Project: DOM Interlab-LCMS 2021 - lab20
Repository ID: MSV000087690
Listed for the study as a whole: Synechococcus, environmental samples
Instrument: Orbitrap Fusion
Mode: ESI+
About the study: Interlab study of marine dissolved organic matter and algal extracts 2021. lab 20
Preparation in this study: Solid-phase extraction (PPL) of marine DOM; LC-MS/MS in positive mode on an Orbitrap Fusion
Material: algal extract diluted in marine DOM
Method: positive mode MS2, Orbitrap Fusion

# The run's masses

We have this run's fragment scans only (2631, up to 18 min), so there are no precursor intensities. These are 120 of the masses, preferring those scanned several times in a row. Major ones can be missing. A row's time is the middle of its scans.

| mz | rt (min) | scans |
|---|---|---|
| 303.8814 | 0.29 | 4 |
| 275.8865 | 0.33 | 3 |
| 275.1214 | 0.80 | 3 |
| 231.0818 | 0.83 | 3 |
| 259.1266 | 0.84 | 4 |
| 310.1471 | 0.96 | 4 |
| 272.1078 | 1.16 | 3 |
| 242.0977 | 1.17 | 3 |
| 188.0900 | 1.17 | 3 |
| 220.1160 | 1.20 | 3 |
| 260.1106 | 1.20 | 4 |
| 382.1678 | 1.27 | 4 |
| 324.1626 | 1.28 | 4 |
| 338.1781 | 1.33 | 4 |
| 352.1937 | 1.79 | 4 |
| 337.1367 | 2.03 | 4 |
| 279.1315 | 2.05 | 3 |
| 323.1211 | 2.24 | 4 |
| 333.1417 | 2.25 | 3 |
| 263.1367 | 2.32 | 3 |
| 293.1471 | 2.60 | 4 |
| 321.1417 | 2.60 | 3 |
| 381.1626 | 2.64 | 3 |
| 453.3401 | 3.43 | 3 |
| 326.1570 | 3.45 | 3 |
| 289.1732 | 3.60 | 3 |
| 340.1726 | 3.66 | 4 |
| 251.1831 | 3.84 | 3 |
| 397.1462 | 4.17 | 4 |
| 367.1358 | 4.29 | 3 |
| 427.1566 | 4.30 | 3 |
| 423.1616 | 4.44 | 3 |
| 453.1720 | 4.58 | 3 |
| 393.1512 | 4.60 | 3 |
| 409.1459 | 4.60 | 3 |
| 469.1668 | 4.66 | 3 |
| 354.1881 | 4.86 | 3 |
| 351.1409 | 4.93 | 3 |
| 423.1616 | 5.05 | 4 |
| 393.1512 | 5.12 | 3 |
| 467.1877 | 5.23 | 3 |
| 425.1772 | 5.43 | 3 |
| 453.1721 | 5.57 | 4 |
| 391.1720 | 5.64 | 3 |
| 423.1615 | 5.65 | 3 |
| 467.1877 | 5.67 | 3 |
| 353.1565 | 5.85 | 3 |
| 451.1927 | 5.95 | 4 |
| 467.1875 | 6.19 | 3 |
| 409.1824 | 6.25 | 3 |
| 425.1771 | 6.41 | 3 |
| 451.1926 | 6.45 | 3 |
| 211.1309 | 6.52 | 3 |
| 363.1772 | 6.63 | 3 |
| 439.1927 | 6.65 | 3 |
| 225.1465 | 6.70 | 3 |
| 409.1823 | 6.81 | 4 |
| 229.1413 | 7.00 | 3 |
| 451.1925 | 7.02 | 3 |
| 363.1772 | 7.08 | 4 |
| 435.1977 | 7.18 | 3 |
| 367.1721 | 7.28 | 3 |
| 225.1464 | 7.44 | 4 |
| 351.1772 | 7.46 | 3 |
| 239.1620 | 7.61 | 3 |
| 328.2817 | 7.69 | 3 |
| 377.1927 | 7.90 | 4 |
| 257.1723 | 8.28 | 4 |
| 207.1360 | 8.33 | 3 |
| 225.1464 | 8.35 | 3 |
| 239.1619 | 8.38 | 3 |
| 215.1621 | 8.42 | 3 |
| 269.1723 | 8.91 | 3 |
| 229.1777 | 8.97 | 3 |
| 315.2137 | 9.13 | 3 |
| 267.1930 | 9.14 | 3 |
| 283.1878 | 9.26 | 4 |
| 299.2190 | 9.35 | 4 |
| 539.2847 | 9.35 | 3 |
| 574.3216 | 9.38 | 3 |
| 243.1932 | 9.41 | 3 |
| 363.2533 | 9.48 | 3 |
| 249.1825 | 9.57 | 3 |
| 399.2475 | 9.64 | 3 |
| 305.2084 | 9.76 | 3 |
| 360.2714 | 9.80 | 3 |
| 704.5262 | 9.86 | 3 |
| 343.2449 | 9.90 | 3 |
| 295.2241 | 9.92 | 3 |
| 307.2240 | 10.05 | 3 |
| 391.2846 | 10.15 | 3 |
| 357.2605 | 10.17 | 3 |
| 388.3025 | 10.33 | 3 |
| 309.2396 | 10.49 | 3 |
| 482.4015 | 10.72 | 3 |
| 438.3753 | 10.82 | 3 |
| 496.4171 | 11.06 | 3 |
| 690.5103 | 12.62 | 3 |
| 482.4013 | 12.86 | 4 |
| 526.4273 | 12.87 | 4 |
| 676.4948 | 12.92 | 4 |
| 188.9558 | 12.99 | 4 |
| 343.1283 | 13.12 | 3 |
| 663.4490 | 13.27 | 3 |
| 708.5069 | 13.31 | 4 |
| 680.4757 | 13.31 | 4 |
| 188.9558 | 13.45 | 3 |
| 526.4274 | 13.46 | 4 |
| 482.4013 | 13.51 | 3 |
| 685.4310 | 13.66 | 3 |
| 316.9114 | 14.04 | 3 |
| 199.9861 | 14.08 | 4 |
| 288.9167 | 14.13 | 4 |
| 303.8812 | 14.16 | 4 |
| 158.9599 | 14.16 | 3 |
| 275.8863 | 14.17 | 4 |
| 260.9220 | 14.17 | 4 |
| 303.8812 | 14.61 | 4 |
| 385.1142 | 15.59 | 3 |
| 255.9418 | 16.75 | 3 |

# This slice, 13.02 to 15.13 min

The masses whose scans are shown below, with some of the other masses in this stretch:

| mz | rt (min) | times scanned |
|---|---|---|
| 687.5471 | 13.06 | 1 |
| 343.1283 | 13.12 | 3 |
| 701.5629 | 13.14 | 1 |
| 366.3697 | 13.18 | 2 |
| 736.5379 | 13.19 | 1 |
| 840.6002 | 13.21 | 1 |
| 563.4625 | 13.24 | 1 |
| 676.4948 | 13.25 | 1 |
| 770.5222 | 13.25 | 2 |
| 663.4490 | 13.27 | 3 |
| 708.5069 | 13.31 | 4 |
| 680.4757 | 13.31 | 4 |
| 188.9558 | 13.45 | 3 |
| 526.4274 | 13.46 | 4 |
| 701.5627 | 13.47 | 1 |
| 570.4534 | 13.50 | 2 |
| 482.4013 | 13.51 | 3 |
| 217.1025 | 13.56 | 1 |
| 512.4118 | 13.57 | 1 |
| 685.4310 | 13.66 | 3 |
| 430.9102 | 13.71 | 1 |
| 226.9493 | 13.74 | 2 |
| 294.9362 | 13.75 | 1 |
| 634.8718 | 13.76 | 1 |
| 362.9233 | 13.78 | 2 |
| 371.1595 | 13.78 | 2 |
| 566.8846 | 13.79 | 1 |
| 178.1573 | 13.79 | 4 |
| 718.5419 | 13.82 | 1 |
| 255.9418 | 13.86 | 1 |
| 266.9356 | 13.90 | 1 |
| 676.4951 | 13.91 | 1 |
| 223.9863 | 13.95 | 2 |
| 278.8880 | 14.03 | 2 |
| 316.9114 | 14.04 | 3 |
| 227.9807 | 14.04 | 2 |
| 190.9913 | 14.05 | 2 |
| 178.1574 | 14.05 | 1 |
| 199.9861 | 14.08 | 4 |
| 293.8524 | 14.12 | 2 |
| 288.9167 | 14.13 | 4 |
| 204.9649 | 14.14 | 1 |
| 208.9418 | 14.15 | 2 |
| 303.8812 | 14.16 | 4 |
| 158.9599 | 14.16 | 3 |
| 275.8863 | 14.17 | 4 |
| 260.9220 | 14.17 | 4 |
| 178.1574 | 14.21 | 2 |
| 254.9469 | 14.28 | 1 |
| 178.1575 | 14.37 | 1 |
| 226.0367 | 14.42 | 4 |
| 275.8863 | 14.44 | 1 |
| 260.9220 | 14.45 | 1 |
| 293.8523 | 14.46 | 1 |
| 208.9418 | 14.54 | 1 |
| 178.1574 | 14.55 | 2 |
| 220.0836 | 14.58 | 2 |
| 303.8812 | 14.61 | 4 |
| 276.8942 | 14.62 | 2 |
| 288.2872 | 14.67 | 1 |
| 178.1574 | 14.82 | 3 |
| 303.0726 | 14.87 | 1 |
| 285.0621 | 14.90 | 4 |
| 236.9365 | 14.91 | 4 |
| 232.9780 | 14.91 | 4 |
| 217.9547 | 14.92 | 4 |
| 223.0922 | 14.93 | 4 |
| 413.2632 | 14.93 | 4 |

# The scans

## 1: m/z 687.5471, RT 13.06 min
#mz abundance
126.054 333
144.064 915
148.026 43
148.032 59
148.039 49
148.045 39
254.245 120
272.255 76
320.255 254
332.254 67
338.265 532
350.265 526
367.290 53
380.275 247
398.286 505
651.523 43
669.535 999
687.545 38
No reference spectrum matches. No confident formula. Precursor loses H2O to 669.535. Fragments with one fitting formula: 144.064 C6H10NO3+, 126.054 C6H8NO2+.

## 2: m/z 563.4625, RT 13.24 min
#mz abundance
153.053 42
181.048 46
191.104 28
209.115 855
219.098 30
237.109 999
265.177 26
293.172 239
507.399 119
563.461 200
Best ion formula, uncertain: C35H63O5+.
Assigned peaks: 153.053 C8H9O3+ | 181.048 C9H9O4+ | 209.115 C12H17O3+ | 237.109 C13H17O4+ | 293.172 C17H25O4+ | 507.399 C31H55O5+ (loss of C4H8) | 563.461 precursor

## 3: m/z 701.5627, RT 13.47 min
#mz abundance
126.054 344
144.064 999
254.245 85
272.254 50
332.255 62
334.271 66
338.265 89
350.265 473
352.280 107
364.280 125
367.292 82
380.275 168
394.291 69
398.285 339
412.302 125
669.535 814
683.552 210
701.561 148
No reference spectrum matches. No confident formula. Precursor loses H2O to 683.552, CH4O to 669.535. Fragments with one fitting formula: 144.064 C6H10NO3+, 126.054 C6H8NO2+.

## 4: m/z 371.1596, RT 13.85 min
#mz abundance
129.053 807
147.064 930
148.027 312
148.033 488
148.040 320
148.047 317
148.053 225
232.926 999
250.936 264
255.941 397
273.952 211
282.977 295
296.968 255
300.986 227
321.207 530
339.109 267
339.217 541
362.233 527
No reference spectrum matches. No confident formula. Fragments with one fitting formula: 147.064 C6H11O4+, 129.053 C6H9O3+.

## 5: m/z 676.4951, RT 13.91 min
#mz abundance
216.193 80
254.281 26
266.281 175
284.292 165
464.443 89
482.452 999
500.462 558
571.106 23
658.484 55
Ion C36H70NO10+, likely [M+H]+ of C36H69NO10; structure open.
Assigned peaks: 216.193 C12H26NO2+ | 266.281 C18H36N+ | 284.292 C18H38NO+ | 464.443 C30H58NO2+ | 482.452 C30H60NO3+ | 500.462 C30H62NO4+
Candidates for C36H69NO10 [M+H]+, with the chance of each: CCCCCCCCCCCCCCCC(O)C(COC1OC(C(=O)O)C(O)C(O)C1O)NC(=O)C(O)CCCCCCCCCC (in silico) 19% | other 81%

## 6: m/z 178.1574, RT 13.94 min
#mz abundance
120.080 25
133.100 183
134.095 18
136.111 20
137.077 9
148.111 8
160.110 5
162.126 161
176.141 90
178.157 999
Ion C12H20N+, likely [M+H]+ of C12H19N; structure open.
Assigned peaks: 120.080 C8H10N+ (loss of C4H10) | 133.100 C10H13+ (loss of C2H7N) | 134.095 C9H12N+ (loss of C3H8) | 136.111 C9H14N+ (loss of C3H6) | 148.111 C10H14N+ (loss of C2H6) | 162.126 C11H16N+ (loss of CH4) | 178.157 precursor
Candidates for C12H19N [M+H]+, with the chance of each: 2,6-Diisopropylaniline, CC(C)c1cccc(C(C)C)c1N 31% | other 69%

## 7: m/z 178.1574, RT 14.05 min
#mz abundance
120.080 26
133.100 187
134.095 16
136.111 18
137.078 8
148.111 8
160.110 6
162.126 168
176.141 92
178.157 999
Ion C12H20N+, likely [M+H]+ of C12H19N; structure open.
Assigned peaks: 120.080 C8H10N+ (loss of C4H10) | 133.100 C10H13+ (loss of C2H7N) | 134.095 C9H12N+ (loss of C3H8) | 136.111 C9H14N+ (loss of C3H6) | 148.111 C10H14N+ (loss of C2H6) | 162.126 C11H16N+ (loss of CH4) | 178.157 precursor
Candidates for C12H19N [M+H]+, with the chance of each: 2,6-Diisopropylaniline, CC(C)c1cccc(C(C)C)c1N 31% | other 69%

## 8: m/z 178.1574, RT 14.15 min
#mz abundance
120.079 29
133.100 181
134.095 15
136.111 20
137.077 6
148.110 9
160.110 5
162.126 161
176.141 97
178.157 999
Ion C12H20N+, likely [M+H]+ of C12H19N; structure open.
Assigned peaks: 120.079 C8H10N+ (loss of C4H10) | 133.100 C10H13+ (loss of C2H7N) | 134.095 C9H12N+ (loss of C3H8) | 136.111 C9H14N+ (loss of C3H6) | 148.110 C10H14N+ (loss of C2H6) | 162.126 C11H16N+ (loss of CH4) | 178.157 precursor
Candidates for C12H19N [M+H]+, with the chance of each: 2,6-Diisopropylaniline, CC(C)c1cccc(C(C)C)c1N 31% | other 69%

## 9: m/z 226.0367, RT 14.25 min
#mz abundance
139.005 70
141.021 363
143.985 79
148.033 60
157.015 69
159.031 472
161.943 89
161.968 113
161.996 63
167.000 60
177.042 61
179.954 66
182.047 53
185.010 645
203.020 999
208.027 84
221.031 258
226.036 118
Probably not a sample metabolite as such: calcium adduct ion, CaC8H12NO4+.

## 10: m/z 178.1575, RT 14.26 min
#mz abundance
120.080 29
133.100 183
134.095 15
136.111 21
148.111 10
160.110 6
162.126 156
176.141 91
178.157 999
Ion C12H20N+, likely [M+H]+ of C12H19N; structure open.
Assigned peaks: 120.080 C8H10N+ (loss of C4H10) | 133.100 C10H13+ (loss of C2H7N) | 134.095 C9H12N+ (loss of C3H8) | 136.111 C9H14N+ (loss of C3H6) | 148.111 C10H14N+ (loss of C2H6) | 162.126 C11H16N+ (loss of CH4) | 178.157 precursor
Candidates for C12H19N [M+H]+, with the chance of each: 2,6-Diisopropylaniline, CC(C)c1cccc(C(C)C)c1N 31% | other 69%

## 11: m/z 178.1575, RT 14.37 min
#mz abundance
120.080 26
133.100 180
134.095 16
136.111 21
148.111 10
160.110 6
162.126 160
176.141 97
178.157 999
Ion C12H20N+, likely [M+H]+ of C12H19N; structure open.
Assigned peaks: 120.080 C8H10N+ (loss of C4H10) | 133.100 C10H13+ (loss of C2H7N) | 134.095 C9H12N+ (loss of C3H8) | 136.111 C9H14N+ (loss of C3H6) | 148.111 C10H14N+ (loss of C2H6) | 162.126 C11H16N+ (loss of CH4) | 178.157 precursor
Candidates for C12H19N [M+H]+, with the chance of each: 2,6-Diisopropylaniline, CC(C)c1cccc(C(C)C)c1N 31% | other 69%

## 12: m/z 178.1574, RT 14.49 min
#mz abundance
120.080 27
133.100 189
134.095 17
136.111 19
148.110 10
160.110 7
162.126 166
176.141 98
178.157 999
Ion C12H20N+, likely [M+H]+ of C12H19N; structure open.
Assigned peaks: 120.080 C8H10N+ (loss of C4H10) | 133.100 C10H13+ (loss of C2H7N) | 134.095 C9H12N+ (loss of C3H8) | 136.111 C9H14N+ (loss of C3H6) | 148.110 C10H14N+ (loss of C2H6) | 162.126 C11H16N+ (loss of CH4) | 178.157 precursor
Candidates for C12H19N [M+H]+, with the chance of each: 2,6-Diisopropylaniline, CC(C)c1cccc(C(C)C)c1N 31% | other 69%

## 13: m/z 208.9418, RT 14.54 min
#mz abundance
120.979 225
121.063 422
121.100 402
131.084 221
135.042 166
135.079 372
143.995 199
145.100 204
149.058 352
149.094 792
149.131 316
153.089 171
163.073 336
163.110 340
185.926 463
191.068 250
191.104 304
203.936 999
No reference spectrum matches. No confident formula.

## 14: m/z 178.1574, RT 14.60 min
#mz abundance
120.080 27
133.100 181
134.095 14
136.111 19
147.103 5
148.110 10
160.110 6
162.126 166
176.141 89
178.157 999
Ion C12H20N+, likely [M+H]+ of C12H19N; structure open.
Assigned peaks: 120.080 C8H10N+ (loss of C4H10) | 133.100 C10H13+ (loss of C2H7N) | 134.095 C9H12N+ (loss of C3H8) | 136.111 C9H14N+ (loss of C3H6) | 148.110 C10H14N+ (loss of C2H6) | 162.126 C11H16N+ (loss of CH4) | 178.157 precursor
Candidates for C12H19N [M+H]+, with the chance of each: 2,6-Diisopropylaniline, CC(C)c1cccc(C(C)C)c1N 31% | other 69%

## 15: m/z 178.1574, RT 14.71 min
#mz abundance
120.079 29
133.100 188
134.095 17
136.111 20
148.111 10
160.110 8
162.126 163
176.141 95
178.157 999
Ion C12H20N+, likely [M+H]+ of C12H19N; structure open.
Assigned peaks: 120.079 C8H10N+ (loss of C4H10) | 133.100 C10H13+ (loss of C2H7N) | 134.095 C9H12N+ (loss of C3H8) | 136.111 C9H14N+ (loss of C3H6) | 148.111 C10H14N+ (loss of C2H6) | 162.126 C11H16N+ (loss of CH4) | 178.157 precursor
Candidates for C12H19N [M+H]+, with the chance of each: 2,6-Diisopropylaniline, CC(C)c1cccc(C(C)C)c1N 31% | other 69%

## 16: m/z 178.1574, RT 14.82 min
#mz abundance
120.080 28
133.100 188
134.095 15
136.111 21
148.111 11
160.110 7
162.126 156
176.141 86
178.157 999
Ion C12H20N+, likely [M+H]+ of C12H19N; structure open. Likely class: Benzene and substituted derivatives.
Assigned peaks: 120.080 C8H10N+ (loss of C4H10) | 133.100 C10H13+ (loss of C2H7N) | 134.095 C9H12N+ (loss of C3H8) | 136.111 C9H14N+ (loss of C3H6) | 148.111 C10H14N+ (loss of C2H6) | 162.126 C11H16N+ (loss of CH4) | 178.157 precursor
Candidates for C12H19N [M+H]+, with the chance of each: 2,6-Diisopropylaniline, CC(C)c1cccc(C(C)C)c1N 31% | other 69%

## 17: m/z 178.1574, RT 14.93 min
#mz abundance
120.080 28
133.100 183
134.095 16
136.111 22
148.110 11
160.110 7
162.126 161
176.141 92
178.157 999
Ion C12H20N+, likely [M+H]+ of C12H19N; structure open.
Assigned peaks: 120.080 C8H10N+ (loss of C4H10) | 133.100 C10H13+ (loss of C2H7N) | 134.095 C9H12N+ (loss of C3H8) | 136.111 C9H14N+ (loss of C3H6) | 148.110 C10H14N+ (loss of C2H6) | 162.126 C11H16N+ (loss of CH4) | 178.157 precursor
Candidates for C12H19N [M+H]+, with the chance of each: 2,6-Diisopropylaniline, CC(C)c1cccc(C(C)C)c1N 31% | other 69%

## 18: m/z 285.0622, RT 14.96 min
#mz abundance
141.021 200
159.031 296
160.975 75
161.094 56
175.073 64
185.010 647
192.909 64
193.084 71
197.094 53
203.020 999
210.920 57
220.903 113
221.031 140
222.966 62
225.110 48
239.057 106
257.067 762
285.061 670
Likely metal adduct ion.

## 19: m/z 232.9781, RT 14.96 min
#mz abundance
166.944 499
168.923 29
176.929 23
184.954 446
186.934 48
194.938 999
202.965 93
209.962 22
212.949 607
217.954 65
Likely inorganic or metal-containing ion.

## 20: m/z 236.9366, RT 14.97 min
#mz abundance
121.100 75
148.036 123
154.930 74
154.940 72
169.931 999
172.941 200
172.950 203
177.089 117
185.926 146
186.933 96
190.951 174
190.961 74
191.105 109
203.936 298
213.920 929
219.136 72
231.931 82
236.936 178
Likely inorganic or metal-containing ion.

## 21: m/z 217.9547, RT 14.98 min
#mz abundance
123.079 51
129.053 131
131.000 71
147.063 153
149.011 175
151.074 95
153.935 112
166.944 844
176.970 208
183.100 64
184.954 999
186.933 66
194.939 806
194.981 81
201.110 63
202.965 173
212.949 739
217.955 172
Likely inorganic or metal-containing ion.

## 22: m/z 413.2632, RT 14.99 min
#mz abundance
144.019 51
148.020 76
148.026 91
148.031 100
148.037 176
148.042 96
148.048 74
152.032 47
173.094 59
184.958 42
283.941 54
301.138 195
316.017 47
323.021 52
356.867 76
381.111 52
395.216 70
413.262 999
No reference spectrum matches. No confident formula. Fragments with one fitting formula: 148.037 C8H6NO2+.

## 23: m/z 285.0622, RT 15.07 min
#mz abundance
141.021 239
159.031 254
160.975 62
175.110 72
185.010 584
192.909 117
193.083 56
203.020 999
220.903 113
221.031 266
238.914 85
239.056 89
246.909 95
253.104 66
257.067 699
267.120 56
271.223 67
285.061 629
Likely metal adduct ion.

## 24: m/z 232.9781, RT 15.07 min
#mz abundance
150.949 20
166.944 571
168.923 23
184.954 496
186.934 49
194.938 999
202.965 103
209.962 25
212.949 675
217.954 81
Likely inorganic or metal-containing ion.

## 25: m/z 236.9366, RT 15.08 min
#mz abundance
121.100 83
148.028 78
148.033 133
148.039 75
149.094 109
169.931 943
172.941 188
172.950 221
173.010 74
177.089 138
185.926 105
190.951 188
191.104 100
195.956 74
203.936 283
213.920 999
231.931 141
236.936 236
Likely inorganic or metal-containing ion.

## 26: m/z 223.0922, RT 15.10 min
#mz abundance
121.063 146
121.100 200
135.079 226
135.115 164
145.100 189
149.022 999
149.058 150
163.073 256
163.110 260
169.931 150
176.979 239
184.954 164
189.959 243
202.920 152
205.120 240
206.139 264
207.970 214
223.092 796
Composition C10H16NaO4+; not identified further. Another ion of the same compound would help confirm this.

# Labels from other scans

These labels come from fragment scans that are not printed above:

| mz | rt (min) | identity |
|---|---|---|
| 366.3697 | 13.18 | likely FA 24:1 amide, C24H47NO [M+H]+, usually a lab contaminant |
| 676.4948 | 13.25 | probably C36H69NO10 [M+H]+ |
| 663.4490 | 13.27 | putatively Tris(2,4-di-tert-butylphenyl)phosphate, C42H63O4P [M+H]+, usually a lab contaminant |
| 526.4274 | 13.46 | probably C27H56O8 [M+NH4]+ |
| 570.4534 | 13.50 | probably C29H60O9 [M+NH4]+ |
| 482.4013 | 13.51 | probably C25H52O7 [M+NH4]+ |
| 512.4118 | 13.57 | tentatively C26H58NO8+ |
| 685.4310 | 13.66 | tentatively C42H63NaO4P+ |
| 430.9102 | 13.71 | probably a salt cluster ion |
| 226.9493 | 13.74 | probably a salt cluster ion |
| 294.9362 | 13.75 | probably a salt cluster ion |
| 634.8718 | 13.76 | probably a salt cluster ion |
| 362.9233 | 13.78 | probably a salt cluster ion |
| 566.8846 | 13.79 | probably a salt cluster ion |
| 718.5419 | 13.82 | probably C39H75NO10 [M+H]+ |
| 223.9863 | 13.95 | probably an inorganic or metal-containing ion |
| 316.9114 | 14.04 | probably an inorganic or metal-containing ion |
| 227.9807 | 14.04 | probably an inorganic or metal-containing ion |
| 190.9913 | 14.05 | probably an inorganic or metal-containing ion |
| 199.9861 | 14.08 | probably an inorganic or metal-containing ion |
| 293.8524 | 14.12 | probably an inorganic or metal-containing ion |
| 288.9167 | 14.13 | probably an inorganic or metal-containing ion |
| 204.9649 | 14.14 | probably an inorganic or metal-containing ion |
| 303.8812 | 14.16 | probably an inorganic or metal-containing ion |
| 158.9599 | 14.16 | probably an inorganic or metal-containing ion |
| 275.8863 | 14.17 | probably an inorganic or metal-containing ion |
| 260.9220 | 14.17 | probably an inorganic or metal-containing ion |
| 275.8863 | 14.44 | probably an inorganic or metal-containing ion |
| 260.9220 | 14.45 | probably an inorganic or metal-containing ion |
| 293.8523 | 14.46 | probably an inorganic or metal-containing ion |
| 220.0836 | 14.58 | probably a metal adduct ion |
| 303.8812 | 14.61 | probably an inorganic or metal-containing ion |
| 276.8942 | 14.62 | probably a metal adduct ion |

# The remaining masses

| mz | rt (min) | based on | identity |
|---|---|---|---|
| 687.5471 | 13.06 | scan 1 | not assigned |
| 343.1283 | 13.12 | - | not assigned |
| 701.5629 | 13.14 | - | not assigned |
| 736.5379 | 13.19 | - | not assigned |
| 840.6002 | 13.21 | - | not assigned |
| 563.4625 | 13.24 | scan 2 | tentatively C35H63O5+ |
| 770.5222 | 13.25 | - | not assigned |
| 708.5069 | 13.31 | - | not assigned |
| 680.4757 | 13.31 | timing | probably [M+NH4]+ of the molecule that gives 663.4490 (putatively Tris(2,4-di-tert-butylphenyl)phosphate), usually a lab contaminant |
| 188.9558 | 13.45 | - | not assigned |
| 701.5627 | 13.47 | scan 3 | not assigned |
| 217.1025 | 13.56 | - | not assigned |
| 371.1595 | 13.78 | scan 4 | not assigned |
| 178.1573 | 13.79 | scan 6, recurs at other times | probably C12H19N [M+H]+ (perhaps background, or a peak's tail) |
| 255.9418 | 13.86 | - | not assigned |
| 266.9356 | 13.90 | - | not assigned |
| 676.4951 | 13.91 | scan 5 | probably C36H69NO10 [M+H]+ |
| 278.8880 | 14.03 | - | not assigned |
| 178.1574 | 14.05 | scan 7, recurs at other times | probably C12H19N [M+H]+ (perhaps background, or a peak's tail) |
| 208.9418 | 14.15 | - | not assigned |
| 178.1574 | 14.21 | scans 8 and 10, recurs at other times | probably C12H19N [M+H]+ (perhaps background, or a peak's tail) |
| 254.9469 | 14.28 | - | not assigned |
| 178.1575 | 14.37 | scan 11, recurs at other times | probably C12H19N [M+H]+ (perhaps background, or a peak's tail) |
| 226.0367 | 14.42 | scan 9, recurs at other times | probably a calcium adduct ion (perhaps background, or a peak's tail) |
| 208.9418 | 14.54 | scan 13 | not assigned |
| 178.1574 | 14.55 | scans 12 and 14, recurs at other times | probably C12H19N [M+H]+ (perhaps background, or a peak's tail) |
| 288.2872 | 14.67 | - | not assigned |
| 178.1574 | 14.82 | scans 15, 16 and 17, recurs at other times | probably C12H19N [M+H]+ (perhaps background, or a peak's tail) |
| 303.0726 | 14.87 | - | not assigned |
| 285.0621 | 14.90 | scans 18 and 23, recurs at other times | probably a metal adduct ion (perhaps background, or a peak's tail) |
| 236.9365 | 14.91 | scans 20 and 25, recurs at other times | probably an inorganic or metal-containing ion (perhaps background, or a peak's tail) |
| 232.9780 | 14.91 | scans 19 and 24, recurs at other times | probably an inorganic or metal-containing ion (perhaps background, or a peak's tail) |
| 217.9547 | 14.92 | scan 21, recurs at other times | probably an inorganic or metal-containing ion (perhaps background, or a peak's tail) |
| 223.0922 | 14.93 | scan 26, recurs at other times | probably C10H16NaO4+ (perhaps background, or a peak's tail) |
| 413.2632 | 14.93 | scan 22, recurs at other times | not assigned (perhaps background, or a peak's tail) |

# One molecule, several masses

- At 13.27 min, 2 masses probably come from one molecule, putatively Tris(2,4-di-tert-butylphenyl)phosphate (C42H63O4P), usually a lab contaminant: 663.4490 [M+H]+ and 680.4757 [M+NH4]+.